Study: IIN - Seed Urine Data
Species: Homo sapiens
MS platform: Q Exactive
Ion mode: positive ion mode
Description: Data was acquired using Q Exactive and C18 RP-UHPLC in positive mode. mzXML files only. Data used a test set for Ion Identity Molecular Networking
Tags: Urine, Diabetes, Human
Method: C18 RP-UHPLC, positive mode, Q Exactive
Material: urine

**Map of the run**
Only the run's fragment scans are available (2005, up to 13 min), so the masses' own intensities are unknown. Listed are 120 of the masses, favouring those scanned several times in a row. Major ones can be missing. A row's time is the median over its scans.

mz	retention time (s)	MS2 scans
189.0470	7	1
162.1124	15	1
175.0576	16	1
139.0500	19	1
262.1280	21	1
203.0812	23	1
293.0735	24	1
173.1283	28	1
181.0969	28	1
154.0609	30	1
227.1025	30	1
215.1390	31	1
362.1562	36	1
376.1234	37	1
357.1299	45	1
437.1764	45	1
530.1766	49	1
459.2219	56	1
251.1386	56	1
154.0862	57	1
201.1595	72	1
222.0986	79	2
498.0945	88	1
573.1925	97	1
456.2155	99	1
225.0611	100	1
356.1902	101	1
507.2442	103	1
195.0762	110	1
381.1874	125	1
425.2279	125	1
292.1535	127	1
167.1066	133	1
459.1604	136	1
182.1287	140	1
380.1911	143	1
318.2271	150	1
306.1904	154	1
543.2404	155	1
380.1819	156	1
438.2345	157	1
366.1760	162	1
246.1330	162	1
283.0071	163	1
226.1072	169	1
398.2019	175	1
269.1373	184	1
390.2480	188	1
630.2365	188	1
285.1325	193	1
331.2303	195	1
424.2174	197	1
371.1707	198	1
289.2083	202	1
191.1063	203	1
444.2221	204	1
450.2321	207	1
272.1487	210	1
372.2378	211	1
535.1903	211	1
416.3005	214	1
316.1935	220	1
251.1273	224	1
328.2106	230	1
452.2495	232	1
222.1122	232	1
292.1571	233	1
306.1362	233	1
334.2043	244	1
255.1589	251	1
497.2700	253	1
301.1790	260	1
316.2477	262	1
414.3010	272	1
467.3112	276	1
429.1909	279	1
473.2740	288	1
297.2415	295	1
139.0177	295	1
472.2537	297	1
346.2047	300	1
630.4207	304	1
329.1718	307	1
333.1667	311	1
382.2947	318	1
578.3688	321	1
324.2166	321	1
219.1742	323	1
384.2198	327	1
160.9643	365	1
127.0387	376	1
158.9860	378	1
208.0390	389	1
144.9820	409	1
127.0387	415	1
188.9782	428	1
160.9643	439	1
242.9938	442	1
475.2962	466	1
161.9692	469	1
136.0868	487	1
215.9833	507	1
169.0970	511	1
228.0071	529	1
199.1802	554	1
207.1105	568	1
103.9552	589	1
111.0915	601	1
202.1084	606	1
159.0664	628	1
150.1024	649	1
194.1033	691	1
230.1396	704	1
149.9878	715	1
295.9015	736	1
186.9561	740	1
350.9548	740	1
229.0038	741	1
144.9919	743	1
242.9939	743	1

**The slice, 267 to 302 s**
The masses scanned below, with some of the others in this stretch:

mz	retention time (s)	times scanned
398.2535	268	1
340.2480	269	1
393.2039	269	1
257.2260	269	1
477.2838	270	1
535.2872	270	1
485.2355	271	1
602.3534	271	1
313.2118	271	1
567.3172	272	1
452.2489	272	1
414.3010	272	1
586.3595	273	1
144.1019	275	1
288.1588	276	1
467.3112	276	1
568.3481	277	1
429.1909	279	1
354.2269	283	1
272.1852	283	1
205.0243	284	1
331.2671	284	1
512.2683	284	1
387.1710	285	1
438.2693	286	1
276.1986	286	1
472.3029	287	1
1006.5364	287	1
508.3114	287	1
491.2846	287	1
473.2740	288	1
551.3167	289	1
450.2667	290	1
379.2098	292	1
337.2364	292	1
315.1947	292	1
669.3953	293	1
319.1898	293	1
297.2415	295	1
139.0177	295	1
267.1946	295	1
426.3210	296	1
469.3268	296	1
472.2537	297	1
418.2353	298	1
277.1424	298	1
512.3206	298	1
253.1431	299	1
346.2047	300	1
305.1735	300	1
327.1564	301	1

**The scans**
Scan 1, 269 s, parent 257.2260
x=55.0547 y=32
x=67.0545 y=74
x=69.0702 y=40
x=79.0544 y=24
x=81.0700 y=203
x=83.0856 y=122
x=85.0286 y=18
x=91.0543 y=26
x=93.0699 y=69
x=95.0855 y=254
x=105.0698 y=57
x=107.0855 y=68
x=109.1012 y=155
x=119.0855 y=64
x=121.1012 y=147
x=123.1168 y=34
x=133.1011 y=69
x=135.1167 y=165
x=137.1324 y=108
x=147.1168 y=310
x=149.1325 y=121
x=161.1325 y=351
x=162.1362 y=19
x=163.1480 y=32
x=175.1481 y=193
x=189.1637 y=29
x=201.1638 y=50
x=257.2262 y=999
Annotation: The ion is C19H29+. Confidence 1.00. Class: Steroids and steroid derivatives.
Annotated peaks:
257.2262 C19H29+ (precursor)
201.1638 C15H21+ (C4H8 lost)
189.1637 C14H21+ (C5H8 lost)
175.1481 C13H19+ (C6H10 lost)
163.1480 C12H19+ (C7H10 lost)
161.1325 C12H17+ (C7H12 lost)
149.1325 C11H17+
147.1168 C11H15+
137.1324 C10H17+
135.1167 C10H15+
133.1011 C10H13+
123.1168 C9H15+
121.1012 C9H13+
119.0855 C9H11+
109.1012 C8H13+
107.0855 C8H11+
105.0698 C8H9+
95.0855 C7H11+
93.0699 C7H9+
91.0543 C7H7+
83.0856 C6H11+
81.0700 C6H9+
79.0544 C6H7+
69.0702 C5H9+
67.0545 C5H7+
55.0547 C4H7+

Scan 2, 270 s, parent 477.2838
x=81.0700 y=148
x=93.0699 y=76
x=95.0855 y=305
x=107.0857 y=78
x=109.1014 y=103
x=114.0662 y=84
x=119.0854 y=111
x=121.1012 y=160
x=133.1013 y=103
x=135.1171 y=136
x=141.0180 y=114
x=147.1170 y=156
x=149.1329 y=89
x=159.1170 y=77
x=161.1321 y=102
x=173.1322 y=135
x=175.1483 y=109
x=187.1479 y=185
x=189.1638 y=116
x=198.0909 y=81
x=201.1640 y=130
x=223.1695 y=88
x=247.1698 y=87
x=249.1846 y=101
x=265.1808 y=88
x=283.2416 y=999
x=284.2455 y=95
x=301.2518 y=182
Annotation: Ion formula probably C27H41O7+. Confidence 0.72.
Annotated peaks:
301.2518 C21H33O+
283.2416 C21H31+
265.1808 C16H25O3+
249.1846 C16H25O2+
247.1698 C16H23O2+
223.1695 C14H23O2+
201.1640 C15H21+
189.1638 C14H21+
187.1479 C14H19+
175.1483 C13H19+
173.1322 C13H17+
161.1321 C12H17+
159.1170 C12H15+
149.1329 C11H17+
147.1170 C11H15+
141.0180 C6H5O4+
135.1171 C10H15+
133.1013 C10H13+
121.1012 C9H13+
119.0854 C9H11+
109.1014 C8H13+
107.0857 C8H11+
95.0855 C7H11+
93.0699 C7H9+
81.0700 C6H9+

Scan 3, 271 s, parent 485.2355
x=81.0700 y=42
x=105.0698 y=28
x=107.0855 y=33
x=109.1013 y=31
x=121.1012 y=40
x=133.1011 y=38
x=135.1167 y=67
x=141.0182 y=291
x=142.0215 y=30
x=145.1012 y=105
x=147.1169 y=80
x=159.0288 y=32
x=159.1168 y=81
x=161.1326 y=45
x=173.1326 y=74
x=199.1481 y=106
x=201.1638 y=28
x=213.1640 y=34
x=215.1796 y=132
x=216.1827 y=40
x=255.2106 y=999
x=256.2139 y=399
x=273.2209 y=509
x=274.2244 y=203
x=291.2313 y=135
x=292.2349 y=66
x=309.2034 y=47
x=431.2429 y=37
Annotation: By mass alone: 173.1326 C13H17+, 159.1168 C12H15+, 147.1169 C11H15+, 145.1012 C11H13+, 135.1167 C10H15+. Formula: undetermined. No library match.

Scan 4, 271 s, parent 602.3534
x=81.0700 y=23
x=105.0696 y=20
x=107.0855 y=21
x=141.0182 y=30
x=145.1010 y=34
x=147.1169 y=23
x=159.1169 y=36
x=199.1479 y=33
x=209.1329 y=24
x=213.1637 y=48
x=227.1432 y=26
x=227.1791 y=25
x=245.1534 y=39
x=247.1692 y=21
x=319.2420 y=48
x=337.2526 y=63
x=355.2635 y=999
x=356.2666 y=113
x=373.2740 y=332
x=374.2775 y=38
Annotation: The ion is C30H52NO11+. Much of the strong signal is not assigned to this ion.

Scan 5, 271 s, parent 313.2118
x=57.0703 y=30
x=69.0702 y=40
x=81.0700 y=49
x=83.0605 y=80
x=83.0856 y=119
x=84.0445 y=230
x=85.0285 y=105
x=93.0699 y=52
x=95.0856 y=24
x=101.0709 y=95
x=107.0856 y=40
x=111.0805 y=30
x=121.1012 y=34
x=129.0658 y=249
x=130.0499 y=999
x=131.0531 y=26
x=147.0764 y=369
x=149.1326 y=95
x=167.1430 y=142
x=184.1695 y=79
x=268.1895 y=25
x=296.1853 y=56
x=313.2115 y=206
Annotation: The ion is C16H29N2O4+. Confidence 1.00. Class: Carboxylic acids and derivatives.
Annotated peaks:
313.2115 C16H29N2O4+ (precursor)
296.1853 C16H26NO4+ (NH3 lost)
184.1695 C11H22NO+
167.1430 C11H19O+
149.1326 C11H17+
147.0764 C5H11N2O3+
130.0499 C5H8NO3+
129.0658 C5H9N2O2+
101.0709 C4H9N2O+
93.0699 C7H9+
85.0285 C4H5O2+
84.0445 C4H6NO+
83.0856 C6H11+
83.0605 C4H7N2+
81.0700 C6H9+

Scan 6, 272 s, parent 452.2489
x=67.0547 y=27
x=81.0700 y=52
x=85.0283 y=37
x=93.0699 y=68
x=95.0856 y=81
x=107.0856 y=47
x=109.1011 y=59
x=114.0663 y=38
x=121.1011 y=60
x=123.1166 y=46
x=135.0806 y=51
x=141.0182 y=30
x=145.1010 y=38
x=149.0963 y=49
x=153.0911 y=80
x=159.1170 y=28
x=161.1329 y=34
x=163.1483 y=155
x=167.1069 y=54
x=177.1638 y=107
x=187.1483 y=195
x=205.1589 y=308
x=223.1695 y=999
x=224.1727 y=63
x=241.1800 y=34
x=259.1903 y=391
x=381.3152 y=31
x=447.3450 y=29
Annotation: C20H38NO10+; most likely C20H34O10 as [M+NH4]+. No structure assigned. Confidence 0.99. Class: Fatty Acyls.
Annotated peaks:
259.1903 C14H27O4+
223.1695 C14H23O2+
205.1589 C14H21O+
187.1483 C14H19+
177.1638 C13H21+
167.1069 C10H15O2+
163.1483 C12H19+
153.0911 C9H13O2+
149.0963 C10H13O+
135.0806 C9H11O+
123.1166 C9H15+
121.1011 C9H13+
109.1011 C8H13+
107.0856 C8H11+
95.0856 C7H11+
93.0699 C7H9+
81.0700 C6H9+

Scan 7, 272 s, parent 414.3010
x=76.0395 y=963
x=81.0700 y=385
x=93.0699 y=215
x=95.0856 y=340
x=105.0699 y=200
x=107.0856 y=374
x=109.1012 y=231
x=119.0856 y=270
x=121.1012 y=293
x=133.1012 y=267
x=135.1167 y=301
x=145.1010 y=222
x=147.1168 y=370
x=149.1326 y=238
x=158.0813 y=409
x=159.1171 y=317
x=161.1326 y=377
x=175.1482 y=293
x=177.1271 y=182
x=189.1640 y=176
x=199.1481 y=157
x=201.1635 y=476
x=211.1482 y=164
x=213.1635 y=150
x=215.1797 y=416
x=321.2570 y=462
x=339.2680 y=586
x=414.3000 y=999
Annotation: The ion is C26H40NO3+. Confidence 1.00. Class: Steroids and steroid derivatives.
Annotated peaks:
414.3000 C26H40NO3+ (precursor)
339.2680 C24H35O+ (C2H5NO2 lost)
321.2570 C24H33+ (C2H7NO3 lost)
215.1797 C16H23+
213.1635 C16H21+
211.1482 C16H19+
201.1635 C15H21+
199.1481 C15H19+
189.1640 C14H21+
177.1271 C12H17O+
175.1482 C13H19+
161.1326 C12H17+
159.1171 C12H15+
158.0813 C7H12NO3+
149.1326 C11H17+
147.1168 C11H15+
145.1010 C11H13+
135.1167 C10H15+
133.1012 C10H13+
121.1012 C9H13+
119.0856 C9H11+
109.1012 C8H13+
107.0856 C8H11+
105.0699 C8H9+
95.0856 C7H11+
93.0699 C7H9+
81.0700 C6H9+
76.0395 C2H6NO2+

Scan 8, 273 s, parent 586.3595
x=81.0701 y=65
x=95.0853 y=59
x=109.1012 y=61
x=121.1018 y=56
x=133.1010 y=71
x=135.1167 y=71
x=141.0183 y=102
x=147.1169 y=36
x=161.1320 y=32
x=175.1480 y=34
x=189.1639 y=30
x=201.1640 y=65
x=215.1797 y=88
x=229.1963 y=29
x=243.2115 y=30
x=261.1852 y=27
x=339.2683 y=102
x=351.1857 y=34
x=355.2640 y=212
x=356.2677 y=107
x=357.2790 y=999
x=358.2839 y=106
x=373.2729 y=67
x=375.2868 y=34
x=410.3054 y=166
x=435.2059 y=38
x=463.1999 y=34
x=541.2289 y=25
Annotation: C30H52NO10+; most likely C30H48O10 as [M+NH4]+. No structure assigned. Confidence 0.95. Class: Steroids and steroid derivatives.
Annotated peaks:
410.3054 C27H40NO2+
373.2729 C24H37O3+
357.2790 C24H37O2+
215.1797 C16H23+
201.1640 C15H21+
141.0183 C6H5O4+
135.1167 C10H15+
133.1010 C10H13+
121.1018 C9H13+
109.1012 C8H13+
95.0853 C7H11+
81.0701 C6H9+
Chance of each structure for C30H48O10 [M+NH4]+:
CC(CCC(=O)O)C1CCC2C3C(O)CC4CC(OC5OC(C(=O)O)C(O)C(O)C5O)CCC4(C)C3CCC12C 0.14
chenodeoxycholoyl-24-O-(beta-glucuronate), CC(CCC(=O)OC1OC(C(=O)O)C(O)C(O)C1O)C1CCC2C3C(O)CC4CC(O)CCC4(C)C3CCC12C 0.11
hyodeoxycholate 6-O-(beta-glucuronate), CC(CCC(=O)O)C1CCC2C3CC(OC4OC(C(=O)O)C(O)C(O)C4O)C4CC(O)CCC4(C)C3CCC12C 0.06
deoxycholic acid 3-glucuronide, CC(CCC(=O)O)C1CCC2C3CCC4CC(OC5OC(C(=O)O)C(O)C(O)C5O)CCC4(C)C3CC(O)C12C 0.05
other 0.64

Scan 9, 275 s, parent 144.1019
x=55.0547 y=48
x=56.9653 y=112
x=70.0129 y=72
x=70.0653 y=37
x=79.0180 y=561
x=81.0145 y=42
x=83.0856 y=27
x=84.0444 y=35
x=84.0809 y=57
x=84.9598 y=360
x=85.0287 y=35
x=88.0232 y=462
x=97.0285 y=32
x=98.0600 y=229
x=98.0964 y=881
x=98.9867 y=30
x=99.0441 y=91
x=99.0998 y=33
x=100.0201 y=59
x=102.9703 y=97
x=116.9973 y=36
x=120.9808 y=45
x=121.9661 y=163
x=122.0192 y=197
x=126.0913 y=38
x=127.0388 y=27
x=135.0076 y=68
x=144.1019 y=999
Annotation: The ion is C7H14NO2+. Confidence 1.00.
Annotated peaks:
144.1019 C7H14NO2+ (precursor)
126.0913 C7H12NO+ (H2O lost)
99.0441 C5H7O2+ (C2H7N lost)
98.0964 C6H12N+ (CH2O2 lost)
98.0600 C5H8NO+ (C2H6O lost)
85.0287 C4H5O2+ (C3H9N lost)
84.0809 C5H10N+ (C2H4O2 lost)
79.0180 C5H3O+
70.0653 C4H8N+ (C3H6O2 lost)
55.0547 C4H7+ (C3H7NO2 lost)

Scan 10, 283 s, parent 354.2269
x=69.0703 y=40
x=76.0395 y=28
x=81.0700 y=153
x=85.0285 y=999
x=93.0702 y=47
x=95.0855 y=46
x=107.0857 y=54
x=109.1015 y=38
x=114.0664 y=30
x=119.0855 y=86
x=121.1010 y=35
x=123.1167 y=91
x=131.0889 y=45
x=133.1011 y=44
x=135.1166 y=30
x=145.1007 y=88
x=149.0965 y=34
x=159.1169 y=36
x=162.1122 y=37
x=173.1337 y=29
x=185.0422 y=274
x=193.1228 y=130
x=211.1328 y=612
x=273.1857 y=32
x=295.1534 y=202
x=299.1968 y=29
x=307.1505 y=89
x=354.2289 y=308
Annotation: acylcarnitine; CAR 12:3;O; C19H31NO5; [M+H]+.
Annotated peaks:
354.2289 C19H32NO5+ (precursor)
295.1534 C16H23O5+ (C3H9N lost)
211.1328 C12H19O3+
193.1228 C12H17O2+
145.1007 C11H13+
133.1011 C10H13+
123.1167 C9H15+
119.0855 C9H11+
107.0857 C8H11+
95.0855 C7H11+
93.0702 C7H9+
85.0285 C4H5O2+
81.0700 C6H9+

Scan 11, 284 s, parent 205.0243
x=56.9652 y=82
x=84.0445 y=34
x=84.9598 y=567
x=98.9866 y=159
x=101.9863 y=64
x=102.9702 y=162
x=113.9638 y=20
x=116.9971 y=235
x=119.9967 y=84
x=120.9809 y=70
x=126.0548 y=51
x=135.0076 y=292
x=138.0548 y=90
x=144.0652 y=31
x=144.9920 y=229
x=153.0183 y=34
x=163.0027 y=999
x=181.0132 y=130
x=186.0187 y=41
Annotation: Probably not a sample metabolite as such: calcium adduct ion, CaC3H9N4O4+. Confidence 0.82.

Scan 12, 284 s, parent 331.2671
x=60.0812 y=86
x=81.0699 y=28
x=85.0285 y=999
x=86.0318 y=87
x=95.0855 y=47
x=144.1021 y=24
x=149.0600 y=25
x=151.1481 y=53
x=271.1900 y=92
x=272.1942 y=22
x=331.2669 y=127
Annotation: The ion is C18H36NO4+. Confidence 0.95. Class: Fatty Acyls. What was isolated is the M+1 isotope of that ion.

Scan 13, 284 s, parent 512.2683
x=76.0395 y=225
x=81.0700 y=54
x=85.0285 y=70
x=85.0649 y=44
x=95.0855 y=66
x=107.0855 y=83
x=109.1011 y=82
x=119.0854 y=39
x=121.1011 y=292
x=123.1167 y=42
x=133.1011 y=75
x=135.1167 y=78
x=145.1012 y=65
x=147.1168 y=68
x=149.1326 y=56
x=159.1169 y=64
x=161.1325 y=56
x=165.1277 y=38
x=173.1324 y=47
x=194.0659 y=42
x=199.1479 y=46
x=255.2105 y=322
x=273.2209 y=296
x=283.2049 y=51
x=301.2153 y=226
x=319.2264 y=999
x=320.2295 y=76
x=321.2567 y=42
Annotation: Ion formula probably C26H42NO7S+. This scan alone may not settle the call. Confidence 0.68.
Annotated peaks:
321.2567 C24H33+
319.2264 C20H31O3+
301.2153 C20H29O2+
283.2049 C20H27O+
273.2209 C19H29O+
255.2105 C19H27+
199.1479 C15H19+
194.0659 C6H12NO6+
173.1324 C13H17+
161.1325 C12H17+
159.1169 C12H15+
149.1326 C11H17+
147.1168 C11H15+
145.1012 C11H13+
135.1167 C10H15+
133.1011 C10H13+
123.1167 C9H15+
121.1011 C9H13+
109.1011 C8H13+
107.0855 C8H11+
95.0855 C7H11+
85.0649 C5H9O+
85.0285 C4H5O2+
81.0700 C6H9+
76.0395 C2H6NO2+
Chance of each structure:
CC(CCC(=O)NCC(=O)O)C1CCC2C3CC=C4CC(OS(=O)(=O)O)CCC4(C)C3CCC12C as [M+H]+ 0.17
CC(CCC(=O)NCC(=O)O)C1CCC2C3C(O)CC4CC(OS(=O)(=O)O)CCC4(C)C3CCC12C as [M+H-H2O]+ 0.03
other 0.80

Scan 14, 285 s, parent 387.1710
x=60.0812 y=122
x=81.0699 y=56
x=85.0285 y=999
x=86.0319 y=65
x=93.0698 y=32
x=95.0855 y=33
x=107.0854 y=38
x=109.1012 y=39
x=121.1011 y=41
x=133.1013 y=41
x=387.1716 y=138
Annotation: Formula candidates: C21H24FN2O4+ 0.54. The first would be C21H23FN2O4 as [M+H]+. Assuming C21H24FN2O4+: fragments: 133.1013 C10H13+, 121.1011 C9H13+, 85.0285 C4H5O2+, 81.0699 C6H9+, 60.0812 C3H10N+. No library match.

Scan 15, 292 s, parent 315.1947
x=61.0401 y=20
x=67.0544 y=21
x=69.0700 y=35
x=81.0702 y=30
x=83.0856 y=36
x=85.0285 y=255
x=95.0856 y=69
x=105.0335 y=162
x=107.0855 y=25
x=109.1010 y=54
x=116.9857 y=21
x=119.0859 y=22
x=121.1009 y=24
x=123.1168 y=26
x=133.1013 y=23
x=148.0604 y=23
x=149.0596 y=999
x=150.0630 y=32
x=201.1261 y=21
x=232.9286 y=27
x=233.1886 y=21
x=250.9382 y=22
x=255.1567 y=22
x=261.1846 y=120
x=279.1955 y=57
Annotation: C20H27O3+; most likely C20H26O3 as [M+H]+. No structure assigned. Confidence 0.73.
Annotated peaks:
261.1846 C17H25O2+ (C3H2O lost)
149.0596 C9H9O2+
109.1010 C8H13+
105.0335 C7H5O+
95.0856 C7H11+
85.0285 C4H5O2+
Chance of each structure for C20H26O3 [M+H]+:
Estradiol acetate, CC(=O)Oc1ccc2c(c1)CCC1C2CCC2(C)C(O)CCC12 0.34
4-Oxoretinoic acid, CC(C=CC1=C(C)C(=O)CCC1(C)C)=CC=CC(C)=CC(=O)O 0.14
other 0.52

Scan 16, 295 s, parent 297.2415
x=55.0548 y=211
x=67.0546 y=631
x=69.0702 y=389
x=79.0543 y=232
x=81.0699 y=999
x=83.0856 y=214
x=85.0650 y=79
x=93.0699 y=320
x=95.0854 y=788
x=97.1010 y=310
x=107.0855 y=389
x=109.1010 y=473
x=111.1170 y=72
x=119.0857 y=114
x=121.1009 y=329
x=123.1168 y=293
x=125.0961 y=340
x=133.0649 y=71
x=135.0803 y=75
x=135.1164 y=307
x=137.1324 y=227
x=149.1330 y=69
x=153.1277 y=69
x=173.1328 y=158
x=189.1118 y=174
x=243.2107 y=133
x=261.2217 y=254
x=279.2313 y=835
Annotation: The ion is C18H33O3+. Confidence 1.00.
Annotated peaks:
279.2313 C18H31O2+ (H2O lost)
261.2217 C18H29O+ (2 H2O lost)
243.2107 C18H27+ (3 H2O lost)
153.1277 C10H17O+
149.1330 C11H17+
137.1324 C10H17+
135.1164 C10H15+
135.0803 C9H11O+
133.0649 C9H9O+
125.0961 C8H13O+
123.1168 C9H15+
121.1009 C9H13+
119.0857 C9H11+
111.1170 C8H15+
109.1010 C8H13+
107.0855 C8H11+
97.1010 C7H13+
95.0854 C7H11+
93.0699 C7H9+
85.0650 C5H9O+
83.0856 C6H11+
81.0699 C6H9+
79.0543 C6H7+
69.0702 C5H9+
67.0546 C5H7+
55.0548 C4H7+

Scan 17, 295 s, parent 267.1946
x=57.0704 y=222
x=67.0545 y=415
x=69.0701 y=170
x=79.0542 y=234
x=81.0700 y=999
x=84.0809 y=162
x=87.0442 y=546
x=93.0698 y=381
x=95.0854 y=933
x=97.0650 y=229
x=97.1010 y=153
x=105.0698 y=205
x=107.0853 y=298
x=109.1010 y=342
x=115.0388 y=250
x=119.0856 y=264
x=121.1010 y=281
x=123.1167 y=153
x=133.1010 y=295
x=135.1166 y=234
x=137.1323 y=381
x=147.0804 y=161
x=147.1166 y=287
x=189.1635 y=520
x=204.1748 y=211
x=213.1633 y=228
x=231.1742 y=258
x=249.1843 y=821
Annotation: Losses from the precursor: H2O to 249.1843, 2 H2O to 231.1742, 3 H2O to 213.1633. By mass alone: 147.1166 C11H15+, 137.1323 C10H17+, 135.1166 C10H15+, 133.1010 C10H13+, 123.1167 C9H15+, 121.1010 C9H13+, 119.0856 C9H11+, 115.0388 C5H7O3+, 109.1010 C8H13+, 107.0853 C8H11+, 105.0698 C8H9+, 97.1010 C7H13+, 97.0650 C6H9O+, 95.0854 C7H11+, 93.0698 C7H9+, 87.0442 C4H7O2+, 81.0700 C6H9+, 79.0542 C6H7+, 69.0701 C5H9+, 67.0545 C5H7+, 57.0704 C4H9+. Formula: undetermined. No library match.

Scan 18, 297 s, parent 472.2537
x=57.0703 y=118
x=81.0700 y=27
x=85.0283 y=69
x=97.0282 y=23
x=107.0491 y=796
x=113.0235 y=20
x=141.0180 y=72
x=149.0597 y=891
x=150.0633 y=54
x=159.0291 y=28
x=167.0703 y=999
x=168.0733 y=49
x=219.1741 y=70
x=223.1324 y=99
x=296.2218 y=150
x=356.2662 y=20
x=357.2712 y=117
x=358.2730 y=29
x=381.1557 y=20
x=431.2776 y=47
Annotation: C23H38NO9+; most likely C23H34O9 as [M+NH4]+. No structure assigned. Confidence 0.91.
Annotated peaks:
296.2218 C17H30NO3+
223.1324 C13H19O3+
219.1741 C15H23O+
167.0703 C9H11O3+
149.0597 C9H9O2+
141.0180 C6H5O4+
107.0491 C7H7O+
85.0283 C4H5O2+
57.0703 C4H9+
Chance of each structure for C23H34O9 [M+NH4]+:
CC(C)(C)c1cc(CCC(=O)OC2OC(C(=O)O)C(O)C(O)C2O)cc(C(C)(C)C)c1O (in silico) 0.19
other 0.81

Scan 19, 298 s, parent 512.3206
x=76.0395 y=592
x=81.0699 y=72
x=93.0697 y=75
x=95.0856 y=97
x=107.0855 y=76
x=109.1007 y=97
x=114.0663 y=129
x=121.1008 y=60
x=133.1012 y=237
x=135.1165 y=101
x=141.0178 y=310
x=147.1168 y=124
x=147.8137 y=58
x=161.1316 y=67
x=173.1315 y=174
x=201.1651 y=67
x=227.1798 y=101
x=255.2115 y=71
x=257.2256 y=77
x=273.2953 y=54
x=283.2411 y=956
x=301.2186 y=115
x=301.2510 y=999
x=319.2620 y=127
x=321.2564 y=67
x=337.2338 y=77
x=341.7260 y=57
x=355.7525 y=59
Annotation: The ion is C27H46NO8+. Confidence 0.97. Class: Steroids and steroid derivatives.
Annotated peaks:
321.2564 C24H33+
319.2620 C21H35O2+
301.2510 C21H33O+
283.2411 C21H31+
257.2256 C19H29+
255.2115 C19H27+
227.1798 C17H23+
173.1315 C13H17+
161.1316 C12H17+
147.1168 C11H15+
141.0178 C6H5O4+
135.1165 C10H15+
133.1012 C10H13+
121.1008 C9H13+
109.1007 C8H13+
107.0855 C8H11+
95.0856 C7H11+
93.0697 C7H9+
81.0699 C6H9+

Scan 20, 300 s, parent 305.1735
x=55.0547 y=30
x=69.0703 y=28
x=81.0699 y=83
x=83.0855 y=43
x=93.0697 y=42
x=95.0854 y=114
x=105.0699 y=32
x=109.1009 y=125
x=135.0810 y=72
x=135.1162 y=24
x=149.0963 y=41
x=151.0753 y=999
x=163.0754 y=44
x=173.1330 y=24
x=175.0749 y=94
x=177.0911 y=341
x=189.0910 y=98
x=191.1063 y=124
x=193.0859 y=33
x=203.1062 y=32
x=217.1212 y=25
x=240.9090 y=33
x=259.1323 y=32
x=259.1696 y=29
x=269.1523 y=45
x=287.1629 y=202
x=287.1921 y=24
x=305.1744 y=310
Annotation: The ion is C18H25O4+. Confidence 1.00. Class: Benzopyrans.
Annotated peaks:
305.1744 C18H25O4+ (precursor)
287.1629 C18H23O3+ (H2O lost)
269.1523 C18H21O2+ (2 H2O lost)
191.1063 C12H15O2+
189.0910 C12H13O2+
177.0911 C11H13O2+
175.0749 C11H11O2+
163.0754 C10H11O2+
151.0753 C9H11O2+
149.0963 C10H13O+
135.0810 C9H11O+
109.1009 C8H13+
95.0854 C7H11+
93.0697 C7H9+
83.0855 C6H11+
81.0699 C6H9+

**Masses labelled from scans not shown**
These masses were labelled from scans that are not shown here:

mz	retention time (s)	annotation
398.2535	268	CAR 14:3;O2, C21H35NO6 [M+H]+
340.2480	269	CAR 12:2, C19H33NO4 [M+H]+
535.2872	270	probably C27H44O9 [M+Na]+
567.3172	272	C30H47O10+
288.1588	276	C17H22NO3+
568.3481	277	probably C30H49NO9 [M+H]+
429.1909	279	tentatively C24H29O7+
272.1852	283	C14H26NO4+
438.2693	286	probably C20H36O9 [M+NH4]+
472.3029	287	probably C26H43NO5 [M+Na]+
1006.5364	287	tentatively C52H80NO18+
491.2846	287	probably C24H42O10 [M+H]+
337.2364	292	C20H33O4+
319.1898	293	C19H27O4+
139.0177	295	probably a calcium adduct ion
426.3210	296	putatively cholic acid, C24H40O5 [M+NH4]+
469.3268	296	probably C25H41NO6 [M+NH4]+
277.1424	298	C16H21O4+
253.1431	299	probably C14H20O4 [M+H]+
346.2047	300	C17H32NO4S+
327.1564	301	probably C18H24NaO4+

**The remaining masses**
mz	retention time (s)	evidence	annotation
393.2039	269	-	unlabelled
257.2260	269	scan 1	C19H29+
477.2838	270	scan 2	tentatively C27H41O7+
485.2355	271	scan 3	unlabelled
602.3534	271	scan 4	probably C30H52NO11+ (the spectrum may be mixed)
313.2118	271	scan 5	C16H29N2O4+
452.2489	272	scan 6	probably C20H34O10 [M+NH4]+
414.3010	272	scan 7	C26H40NO3+
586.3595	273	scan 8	probably C30H48O10 [M+NH4]+
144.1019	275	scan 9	C7H14NO2+
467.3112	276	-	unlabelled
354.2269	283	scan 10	CAR 12:3;O, C19H31NO5 [M+H]+
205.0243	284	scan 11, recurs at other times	probably a calcium adduct ion (perhaps background, or a peak's tail)
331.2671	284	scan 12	perhaps an isotope peak of C18H36NO4+
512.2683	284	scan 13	tentatively C26H42NO7S+
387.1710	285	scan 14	unlabelled
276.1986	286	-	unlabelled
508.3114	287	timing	probably [M+NH4]+ of the molecule that gives 491.2846 (C24H42O10)
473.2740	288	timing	probably [M+H-H2O]+ of the molecule that gives 491.2846 (C24H42O10)
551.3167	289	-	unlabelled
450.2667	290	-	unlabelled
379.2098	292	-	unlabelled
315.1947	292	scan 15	probably C20H26O3 [M+H]+
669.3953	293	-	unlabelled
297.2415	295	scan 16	C18H33O3+
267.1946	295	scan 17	unlabelled
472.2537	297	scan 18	probably C23H34O9 [M+NH4]+
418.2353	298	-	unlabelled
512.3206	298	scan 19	C27H46NO8+
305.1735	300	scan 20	C18H25O4+

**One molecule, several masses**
- At 287 s, 3 masses probably come from one molecule, C24H42O10: 491.2846 [M+H]+, 508.3114 [M+NH4]+ and 473.2740 [M+H-H2O]+.